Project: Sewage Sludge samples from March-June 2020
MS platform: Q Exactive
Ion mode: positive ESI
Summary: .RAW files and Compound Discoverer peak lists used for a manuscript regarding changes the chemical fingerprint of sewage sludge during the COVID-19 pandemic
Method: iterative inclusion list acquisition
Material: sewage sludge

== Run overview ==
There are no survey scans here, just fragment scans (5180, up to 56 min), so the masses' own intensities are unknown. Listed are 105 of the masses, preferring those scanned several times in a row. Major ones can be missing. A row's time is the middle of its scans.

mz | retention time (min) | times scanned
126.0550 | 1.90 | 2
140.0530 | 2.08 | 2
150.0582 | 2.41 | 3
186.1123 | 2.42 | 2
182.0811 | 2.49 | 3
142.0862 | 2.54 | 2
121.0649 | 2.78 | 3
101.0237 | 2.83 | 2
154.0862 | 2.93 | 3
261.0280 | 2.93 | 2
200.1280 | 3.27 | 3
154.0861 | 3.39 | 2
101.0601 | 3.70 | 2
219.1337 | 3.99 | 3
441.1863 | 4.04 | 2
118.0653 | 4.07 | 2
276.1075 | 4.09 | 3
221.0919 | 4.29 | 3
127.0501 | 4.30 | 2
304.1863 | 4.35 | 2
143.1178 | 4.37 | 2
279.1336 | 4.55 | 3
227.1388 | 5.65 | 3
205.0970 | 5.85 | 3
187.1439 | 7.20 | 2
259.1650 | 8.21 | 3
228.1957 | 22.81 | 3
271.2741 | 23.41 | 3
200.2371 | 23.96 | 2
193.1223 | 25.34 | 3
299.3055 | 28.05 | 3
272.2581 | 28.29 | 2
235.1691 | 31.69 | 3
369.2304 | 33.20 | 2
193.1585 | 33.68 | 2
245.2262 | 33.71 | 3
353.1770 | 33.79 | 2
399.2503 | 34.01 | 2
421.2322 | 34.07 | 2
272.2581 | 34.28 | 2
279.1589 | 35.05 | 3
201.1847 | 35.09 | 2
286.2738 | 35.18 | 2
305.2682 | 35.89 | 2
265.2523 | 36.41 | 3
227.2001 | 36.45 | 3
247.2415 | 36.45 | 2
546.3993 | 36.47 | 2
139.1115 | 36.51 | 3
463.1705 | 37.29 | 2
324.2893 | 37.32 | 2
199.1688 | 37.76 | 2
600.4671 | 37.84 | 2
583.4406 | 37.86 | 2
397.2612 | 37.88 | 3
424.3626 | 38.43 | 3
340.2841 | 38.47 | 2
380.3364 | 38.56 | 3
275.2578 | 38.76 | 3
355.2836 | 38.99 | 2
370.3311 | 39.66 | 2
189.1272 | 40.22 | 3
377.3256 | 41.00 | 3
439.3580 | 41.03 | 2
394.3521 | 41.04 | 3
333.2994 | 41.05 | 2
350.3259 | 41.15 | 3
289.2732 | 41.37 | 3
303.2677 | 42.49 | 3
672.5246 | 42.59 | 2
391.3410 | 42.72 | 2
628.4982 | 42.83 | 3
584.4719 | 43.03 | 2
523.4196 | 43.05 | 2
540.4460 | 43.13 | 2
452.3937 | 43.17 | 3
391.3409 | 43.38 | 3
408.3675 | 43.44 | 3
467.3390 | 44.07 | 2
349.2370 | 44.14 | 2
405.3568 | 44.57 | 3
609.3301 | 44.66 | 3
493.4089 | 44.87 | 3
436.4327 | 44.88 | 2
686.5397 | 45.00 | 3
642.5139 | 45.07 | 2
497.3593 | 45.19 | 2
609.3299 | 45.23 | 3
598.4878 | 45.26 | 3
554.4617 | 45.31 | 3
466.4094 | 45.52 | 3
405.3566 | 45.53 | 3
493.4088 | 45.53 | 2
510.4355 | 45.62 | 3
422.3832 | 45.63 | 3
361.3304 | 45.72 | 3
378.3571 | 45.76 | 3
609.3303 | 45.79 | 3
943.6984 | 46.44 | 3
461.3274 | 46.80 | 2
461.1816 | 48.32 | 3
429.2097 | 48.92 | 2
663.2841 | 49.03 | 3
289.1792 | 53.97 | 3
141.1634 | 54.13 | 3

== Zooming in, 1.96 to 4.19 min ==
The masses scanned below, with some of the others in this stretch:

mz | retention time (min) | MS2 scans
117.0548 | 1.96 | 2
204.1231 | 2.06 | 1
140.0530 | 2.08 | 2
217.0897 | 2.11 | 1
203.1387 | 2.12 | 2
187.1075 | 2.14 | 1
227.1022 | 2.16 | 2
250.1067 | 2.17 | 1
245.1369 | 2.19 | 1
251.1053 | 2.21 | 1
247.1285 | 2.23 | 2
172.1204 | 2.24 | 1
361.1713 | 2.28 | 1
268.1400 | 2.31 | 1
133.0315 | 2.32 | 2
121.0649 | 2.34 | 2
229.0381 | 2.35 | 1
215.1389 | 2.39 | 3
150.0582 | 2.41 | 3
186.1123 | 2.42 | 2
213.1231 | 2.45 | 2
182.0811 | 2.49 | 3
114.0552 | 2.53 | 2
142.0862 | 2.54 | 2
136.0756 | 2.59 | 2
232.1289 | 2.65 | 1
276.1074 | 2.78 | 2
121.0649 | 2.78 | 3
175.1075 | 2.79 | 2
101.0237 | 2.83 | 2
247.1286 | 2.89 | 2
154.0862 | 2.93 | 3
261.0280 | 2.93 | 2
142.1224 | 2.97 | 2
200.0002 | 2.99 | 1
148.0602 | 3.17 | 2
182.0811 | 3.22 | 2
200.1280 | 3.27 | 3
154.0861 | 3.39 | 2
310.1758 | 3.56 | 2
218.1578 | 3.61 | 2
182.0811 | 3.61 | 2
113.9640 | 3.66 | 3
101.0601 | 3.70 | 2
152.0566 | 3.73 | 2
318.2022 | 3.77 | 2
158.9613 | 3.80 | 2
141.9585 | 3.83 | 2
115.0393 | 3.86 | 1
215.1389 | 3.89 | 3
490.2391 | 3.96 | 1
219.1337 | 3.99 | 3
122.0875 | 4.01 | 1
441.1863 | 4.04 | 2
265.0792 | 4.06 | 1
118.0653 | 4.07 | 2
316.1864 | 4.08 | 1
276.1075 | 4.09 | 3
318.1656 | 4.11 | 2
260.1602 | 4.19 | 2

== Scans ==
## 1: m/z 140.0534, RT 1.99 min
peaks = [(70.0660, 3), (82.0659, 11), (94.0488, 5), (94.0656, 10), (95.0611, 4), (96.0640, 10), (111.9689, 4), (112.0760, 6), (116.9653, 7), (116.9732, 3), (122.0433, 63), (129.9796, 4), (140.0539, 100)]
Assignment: Ion formula C6H7N2O2+; adduct and structure open. The selected precursor is its M+1 isotope peak.

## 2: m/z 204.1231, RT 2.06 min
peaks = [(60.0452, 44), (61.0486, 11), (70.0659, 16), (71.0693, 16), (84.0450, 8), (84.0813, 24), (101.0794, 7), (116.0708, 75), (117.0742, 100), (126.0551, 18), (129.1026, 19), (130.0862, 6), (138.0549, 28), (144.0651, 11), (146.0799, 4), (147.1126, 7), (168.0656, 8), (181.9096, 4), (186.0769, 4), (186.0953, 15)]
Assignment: Best ion formula, uncertain: C9H18NO4+. Likely class: Carboxylic acids and derivatives. A better scan would help confirm this.
Peak assignments: 60.0452 C2H6NO+ | 70.0659 C4H8N+ | 84.0450 C4H6NO+ | 84.0813 C5H10N+ | 116.0708 C5H10NO2+ | 126.0551 C6H8NO2+ | 130.0862 C6H12NO2+ | 138.0549 C7H8NO2+ | 144.0651 C6H10NO3+

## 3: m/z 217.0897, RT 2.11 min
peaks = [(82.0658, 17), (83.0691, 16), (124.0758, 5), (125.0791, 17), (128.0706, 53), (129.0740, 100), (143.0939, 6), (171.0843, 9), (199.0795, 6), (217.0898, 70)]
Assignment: Ion formula C9H14NO5+; adduct and structure open. The selected precursor is its M+1 isotope peak.

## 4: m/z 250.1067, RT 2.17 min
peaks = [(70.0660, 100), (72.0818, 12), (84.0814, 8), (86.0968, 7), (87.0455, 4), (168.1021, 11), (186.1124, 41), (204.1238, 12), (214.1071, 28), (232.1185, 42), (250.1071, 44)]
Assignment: Small ions: 86.0968 C5H12N+, 84.0814 C5H10N+.

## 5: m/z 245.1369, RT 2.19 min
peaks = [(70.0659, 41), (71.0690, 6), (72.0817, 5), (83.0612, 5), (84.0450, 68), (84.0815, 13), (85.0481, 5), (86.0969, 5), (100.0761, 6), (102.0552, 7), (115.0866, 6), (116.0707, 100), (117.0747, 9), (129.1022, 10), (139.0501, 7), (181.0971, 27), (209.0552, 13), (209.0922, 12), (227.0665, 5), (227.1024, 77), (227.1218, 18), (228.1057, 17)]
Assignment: Small ions: 129.1022 C6H13N2O+, 115.0866 C5H11N2O+, 100.0761 C5H10NO+, 84.0815 C5H10N+, 84.0450 C4H6NO+, 70.0659 C4H8N+. Possible markers: 84.0450 (glutamate or glutamine fragment), 70.0659 (proline immonium).

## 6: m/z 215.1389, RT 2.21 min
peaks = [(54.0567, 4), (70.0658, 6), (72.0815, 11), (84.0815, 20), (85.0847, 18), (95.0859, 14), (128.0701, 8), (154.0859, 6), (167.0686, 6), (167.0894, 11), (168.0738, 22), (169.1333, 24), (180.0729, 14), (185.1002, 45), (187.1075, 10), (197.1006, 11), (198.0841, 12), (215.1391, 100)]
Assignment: Ion formula C10H19N2O3+; adduct and structure open. A better scan would help confirm this.

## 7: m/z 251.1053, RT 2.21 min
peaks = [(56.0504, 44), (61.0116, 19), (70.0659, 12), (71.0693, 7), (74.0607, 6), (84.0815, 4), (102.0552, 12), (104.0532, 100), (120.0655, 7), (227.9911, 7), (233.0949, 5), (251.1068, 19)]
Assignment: Small ions: 120.0655 C4H10NO3+, 102.0552 C4H8NO2+, 74.0607 C3H8NO+, 70.0659 C4H8N+.

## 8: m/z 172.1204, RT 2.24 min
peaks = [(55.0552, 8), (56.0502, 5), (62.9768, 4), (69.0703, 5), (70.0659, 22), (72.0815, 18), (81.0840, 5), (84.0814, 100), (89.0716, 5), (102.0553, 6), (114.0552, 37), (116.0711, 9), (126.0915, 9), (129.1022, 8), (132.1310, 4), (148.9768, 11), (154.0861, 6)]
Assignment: Small ions: 129.1022 C6H13N2O+, 126.0915 C7H12NO+, 116.0711 C5H10NO2+, 114.0552 C5H8NO2+, 102.0553 C4H8NO2+, 89.0716 C3H9N2O+.

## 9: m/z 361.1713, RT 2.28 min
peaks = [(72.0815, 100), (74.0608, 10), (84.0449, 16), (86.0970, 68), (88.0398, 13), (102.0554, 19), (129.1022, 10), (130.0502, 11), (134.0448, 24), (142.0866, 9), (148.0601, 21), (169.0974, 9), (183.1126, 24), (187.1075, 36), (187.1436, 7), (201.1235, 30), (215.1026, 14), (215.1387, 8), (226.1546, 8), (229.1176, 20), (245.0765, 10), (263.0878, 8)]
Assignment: Likely formula C14H24N4O7 ([M+H]+, ion C14H25N4O7+).
Candidates for C14H24N4O7 [M+H]+, with the chance of each: Glu-Val-Asn, CC(C)C(NC(=O)C(N)CCC(=O)O)C(=O)NC(CC(N)=O)C(=O)O, p=0.21 | Val-Glu-Asn, CC(C)C(N)C(=O)NC(CCC(=O)O)C(=O)NC(CC(N)=O)C(=O)O, p=0.13 | CC(C)C(NC(=O)C(CCC(=O)O)NC(=O)C(N)CC(=O)O)C(N)=O, p=0.06 | not listed, p=0.60
Peak assignments: 72.0815 C4H10N+ | 74.0608 C3H8NO+ | 84.0449 C4H6NO+ | 86.0970 C5H12N+ | 88.0398 C3H6NO2+ | 102.0554 C4H8NO2+ | 129.1022 C6H13N2O+ | 130.0502 C5H8NO3+ | 134.0448 C4H8NO4+ | 142.0866 C7H12NO2+ | 148.0601 C5H10NO4+ | 169.0974 C8H13N2O2+ | 183.1126 C9H15N2O2+ | 187.1075 C8H15N2O3+ | 201.1235 C9H17N2O3+ | 215.1026 C9H15N2O4+ | 263.0878 C9H15N2O7+

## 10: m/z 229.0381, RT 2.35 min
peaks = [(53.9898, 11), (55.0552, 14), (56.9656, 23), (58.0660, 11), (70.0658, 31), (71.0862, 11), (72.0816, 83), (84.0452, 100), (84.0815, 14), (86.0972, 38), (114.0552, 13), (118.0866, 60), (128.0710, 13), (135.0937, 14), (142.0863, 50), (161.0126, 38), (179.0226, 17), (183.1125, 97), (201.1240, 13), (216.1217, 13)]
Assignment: Small ions: 128.0710 C6H10NO2+, 114.0552 C5H8NO2+, 84.0452 C4H6NO+, 71.0862 C5H11+, 70.0658 C4H8N+. Possible markers: 84.0452 (glutamate or glutamine fragment), 70.0658 (proline immonium).

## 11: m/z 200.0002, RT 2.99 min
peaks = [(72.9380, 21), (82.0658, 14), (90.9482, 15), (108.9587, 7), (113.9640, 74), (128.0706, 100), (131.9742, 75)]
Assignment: Reads as inorganic or metal-containing ion.

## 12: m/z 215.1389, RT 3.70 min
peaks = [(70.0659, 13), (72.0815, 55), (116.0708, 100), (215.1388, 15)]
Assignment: [M+H]+ of C10H18N2O3; probably Valylproline, CC(C)C(N)C(=O)N1CCCC1C(=O)O or a near isomer. Likely class: Carboxylic acids and derivatives.
Peak assignments: 70.0659 C4H8N+ | 72.0815 C4H10N+ | 116.0708 C5H10NO2+ | 215.1388 precursor

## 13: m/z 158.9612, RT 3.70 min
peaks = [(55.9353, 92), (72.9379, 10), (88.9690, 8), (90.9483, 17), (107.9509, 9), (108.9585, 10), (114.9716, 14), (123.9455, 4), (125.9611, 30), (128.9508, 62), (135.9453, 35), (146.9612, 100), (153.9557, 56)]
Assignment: Reads as inorganic or metal-containing ion.

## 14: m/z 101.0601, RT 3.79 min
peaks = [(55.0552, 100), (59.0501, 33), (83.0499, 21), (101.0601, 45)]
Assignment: Precursor loses H2O to 83.0499, C2H2O to 59.0501, CH2O2 to 55.0552. Small ions: 83.0499 C5H7O+.

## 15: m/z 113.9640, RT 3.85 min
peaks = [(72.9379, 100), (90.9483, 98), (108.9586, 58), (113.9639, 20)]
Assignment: Likely iron adduct ion: FeC2H4NO+.

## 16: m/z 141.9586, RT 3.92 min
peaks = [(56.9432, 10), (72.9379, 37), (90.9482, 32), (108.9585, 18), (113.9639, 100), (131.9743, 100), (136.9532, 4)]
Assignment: Reads as inorganic or metal-containing ion.

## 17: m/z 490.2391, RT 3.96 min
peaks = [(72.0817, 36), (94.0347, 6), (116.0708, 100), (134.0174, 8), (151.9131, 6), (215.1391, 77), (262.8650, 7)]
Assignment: Best ion formula, uncertain: C21H36N3O10+. Likely class: Carboxylic acids and derivatives.
Peak assignments: 72.0817 C4H10N+ | 116.0708 C5H10NO2+ | 215.1391 C10H19N2O3+

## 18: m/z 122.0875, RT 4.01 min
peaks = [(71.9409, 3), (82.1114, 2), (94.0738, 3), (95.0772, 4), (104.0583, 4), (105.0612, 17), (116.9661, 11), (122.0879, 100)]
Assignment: Precursor loses NH3 to 105.0612, HCN to 95.0772.

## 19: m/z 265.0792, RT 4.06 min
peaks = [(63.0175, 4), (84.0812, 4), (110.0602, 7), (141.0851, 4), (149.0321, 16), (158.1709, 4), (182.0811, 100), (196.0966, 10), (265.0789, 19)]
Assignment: [M+Na]+ of C10H14N2O5, probably Thymidine, Cc1cn(C2CC(O)C(CO)O2)c(=O)[nH]c1=O. Likely class: Pyrimidine nucleosides. Another ion of the same compound would help confirm this.
Peak assignments: 84.0812 C5H10N+ | 110.0602 C6H8NO+ | 149.0321 C5H6N2NaO2+ | 182.0811 C9H12NO3+ | 196.0966 C10H14NO3+ | 265.0789 precursor

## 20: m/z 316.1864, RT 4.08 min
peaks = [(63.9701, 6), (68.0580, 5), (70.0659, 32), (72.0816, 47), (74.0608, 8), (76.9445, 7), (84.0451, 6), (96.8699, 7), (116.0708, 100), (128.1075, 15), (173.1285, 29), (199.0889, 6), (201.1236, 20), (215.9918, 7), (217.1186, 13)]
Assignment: [M+H]+ of C14H25N3O5; a weak lead is Thr-Val-Pro, CC(C)C(NC(=O)C(N)C(C)O)C(=O)N1CCCC1C(=O)O or something close to it. Likely class: Carboxylic acids and derivatives.
Candidates for C14H25N3O5 [M+H]+, with the chance of each: Thr-Val-Pro, CC(C)C(NC(=O)C(N)C(C)O)C(=O)N1CCCC1C(=O)O, p=0.24 | Val-Thr-Pro, CC(C)C(N)C(=O)NC(C(=O)N1CCCC1C(=O)O)C(C)O, p=0.09 | not listed, p=0.67
Peak assignments: 70.0659 C4H8N+ | 72.0816 C4H10N+ | 74.0608 C3H8NO+ | 84.0451 C4H6NO+ | 116.0708 C5H10NO2+ | 128.1075 C7H14NO+ | 173.1285 C8H17N2O2+ | 201.1236 C9H17N2O3+ | 217.1186 C9H17N2O4+

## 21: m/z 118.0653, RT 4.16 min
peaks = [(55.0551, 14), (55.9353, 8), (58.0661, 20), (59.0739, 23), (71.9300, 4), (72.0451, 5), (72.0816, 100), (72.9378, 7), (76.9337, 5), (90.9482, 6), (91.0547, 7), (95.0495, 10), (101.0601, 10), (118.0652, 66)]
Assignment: Ion formula C8H8N+; adduct and structure open. A better scan would help confirm this.

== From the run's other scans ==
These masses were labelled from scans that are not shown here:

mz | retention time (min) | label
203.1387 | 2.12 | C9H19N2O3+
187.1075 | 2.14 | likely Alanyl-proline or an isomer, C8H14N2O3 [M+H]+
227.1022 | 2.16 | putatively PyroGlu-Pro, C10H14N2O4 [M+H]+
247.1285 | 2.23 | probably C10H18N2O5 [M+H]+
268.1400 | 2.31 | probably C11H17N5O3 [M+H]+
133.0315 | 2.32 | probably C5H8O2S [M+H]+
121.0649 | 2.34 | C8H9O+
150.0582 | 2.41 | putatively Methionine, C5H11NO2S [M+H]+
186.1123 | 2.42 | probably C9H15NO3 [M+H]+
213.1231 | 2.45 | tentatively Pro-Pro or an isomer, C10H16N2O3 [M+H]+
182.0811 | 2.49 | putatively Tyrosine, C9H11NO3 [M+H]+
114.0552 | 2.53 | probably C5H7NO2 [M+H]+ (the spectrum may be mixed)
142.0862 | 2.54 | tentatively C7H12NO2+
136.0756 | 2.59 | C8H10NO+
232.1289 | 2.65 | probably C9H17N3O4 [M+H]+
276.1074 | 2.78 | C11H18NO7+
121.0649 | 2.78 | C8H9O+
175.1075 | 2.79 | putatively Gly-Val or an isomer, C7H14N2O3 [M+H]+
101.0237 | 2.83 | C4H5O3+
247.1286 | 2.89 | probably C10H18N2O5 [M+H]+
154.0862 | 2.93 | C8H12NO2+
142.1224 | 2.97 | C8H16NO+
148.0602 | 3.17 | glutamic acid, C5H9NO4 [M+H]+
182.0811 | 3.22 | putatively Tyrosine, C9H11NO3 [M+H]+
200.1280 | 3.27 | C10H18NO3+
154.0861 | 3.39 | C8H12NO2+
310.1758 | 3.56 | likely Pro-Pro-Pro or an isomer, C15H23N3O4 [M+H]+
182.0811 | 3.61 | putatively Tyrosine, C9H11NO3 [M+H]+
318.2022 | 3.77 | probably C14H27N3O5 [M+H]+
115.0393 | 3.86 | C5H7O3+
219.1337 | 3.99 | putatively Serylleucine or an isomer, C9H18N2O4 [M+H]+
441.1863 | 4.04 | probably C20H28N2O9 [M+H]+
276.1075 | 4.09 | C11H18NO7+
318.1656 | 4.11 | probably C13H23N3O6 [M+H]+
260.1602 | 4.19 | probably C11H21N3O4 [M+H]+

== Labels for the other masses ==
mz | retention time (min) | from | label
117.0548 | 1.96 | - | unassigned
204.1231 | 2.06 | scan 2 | tentatively C9H18NO4+
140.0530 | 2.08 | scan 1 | perhaps an isotope peak of C6H7N2O2+
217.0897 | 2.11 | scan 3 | perhaps an isotope peak of C9H14NO5+
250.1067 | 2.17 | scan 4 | unassigned
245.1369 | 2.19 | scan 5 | unassigned
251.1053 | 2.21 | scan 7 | unassigned
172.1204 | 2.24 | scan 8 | unassigned
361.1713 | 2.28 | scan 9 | probably C14H24N4O7 [M+H]+
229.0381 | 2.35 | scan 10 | unassigned
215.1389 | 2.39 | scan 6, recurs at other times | probably C10H19N2O3+ (perhaps background, or a peak's tail)
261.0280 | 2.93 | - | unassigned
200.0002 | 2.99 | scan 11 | probably an inorganic or metal-containing ion
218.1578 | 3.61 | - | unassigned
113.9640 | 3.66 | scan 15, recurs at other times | probably an iron adduct ion (perhaps background, or a peak's tail)
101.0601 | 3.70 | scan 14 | unassigned
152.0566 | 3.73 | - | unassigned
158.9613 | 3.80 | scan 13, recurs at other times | probably an inorganic or metal-containing ion (perhaps background, or a peak's tail)
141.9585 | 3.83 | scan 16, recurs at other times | probably an inorganic or metal-containing ion (perhaps background, or a peak's tail)
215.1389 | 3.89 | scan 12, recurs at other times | likely Valylproline or an isomer, C10H18N2O3 [M+H]+ (perhaps background, or a peak's tail)
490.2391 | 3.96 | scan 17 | tentatively C21H36N3O10+
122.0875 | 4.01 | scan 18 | unassigned
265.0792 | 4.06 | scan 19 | likely Thymidine, C10H14N2O5 [M+Na]+
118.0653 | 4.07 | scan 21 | probably C8H8N+
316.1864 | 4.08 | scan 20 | tentatively Thr-Val-Pro or an isomer, C14H25N3O5 [M+H]+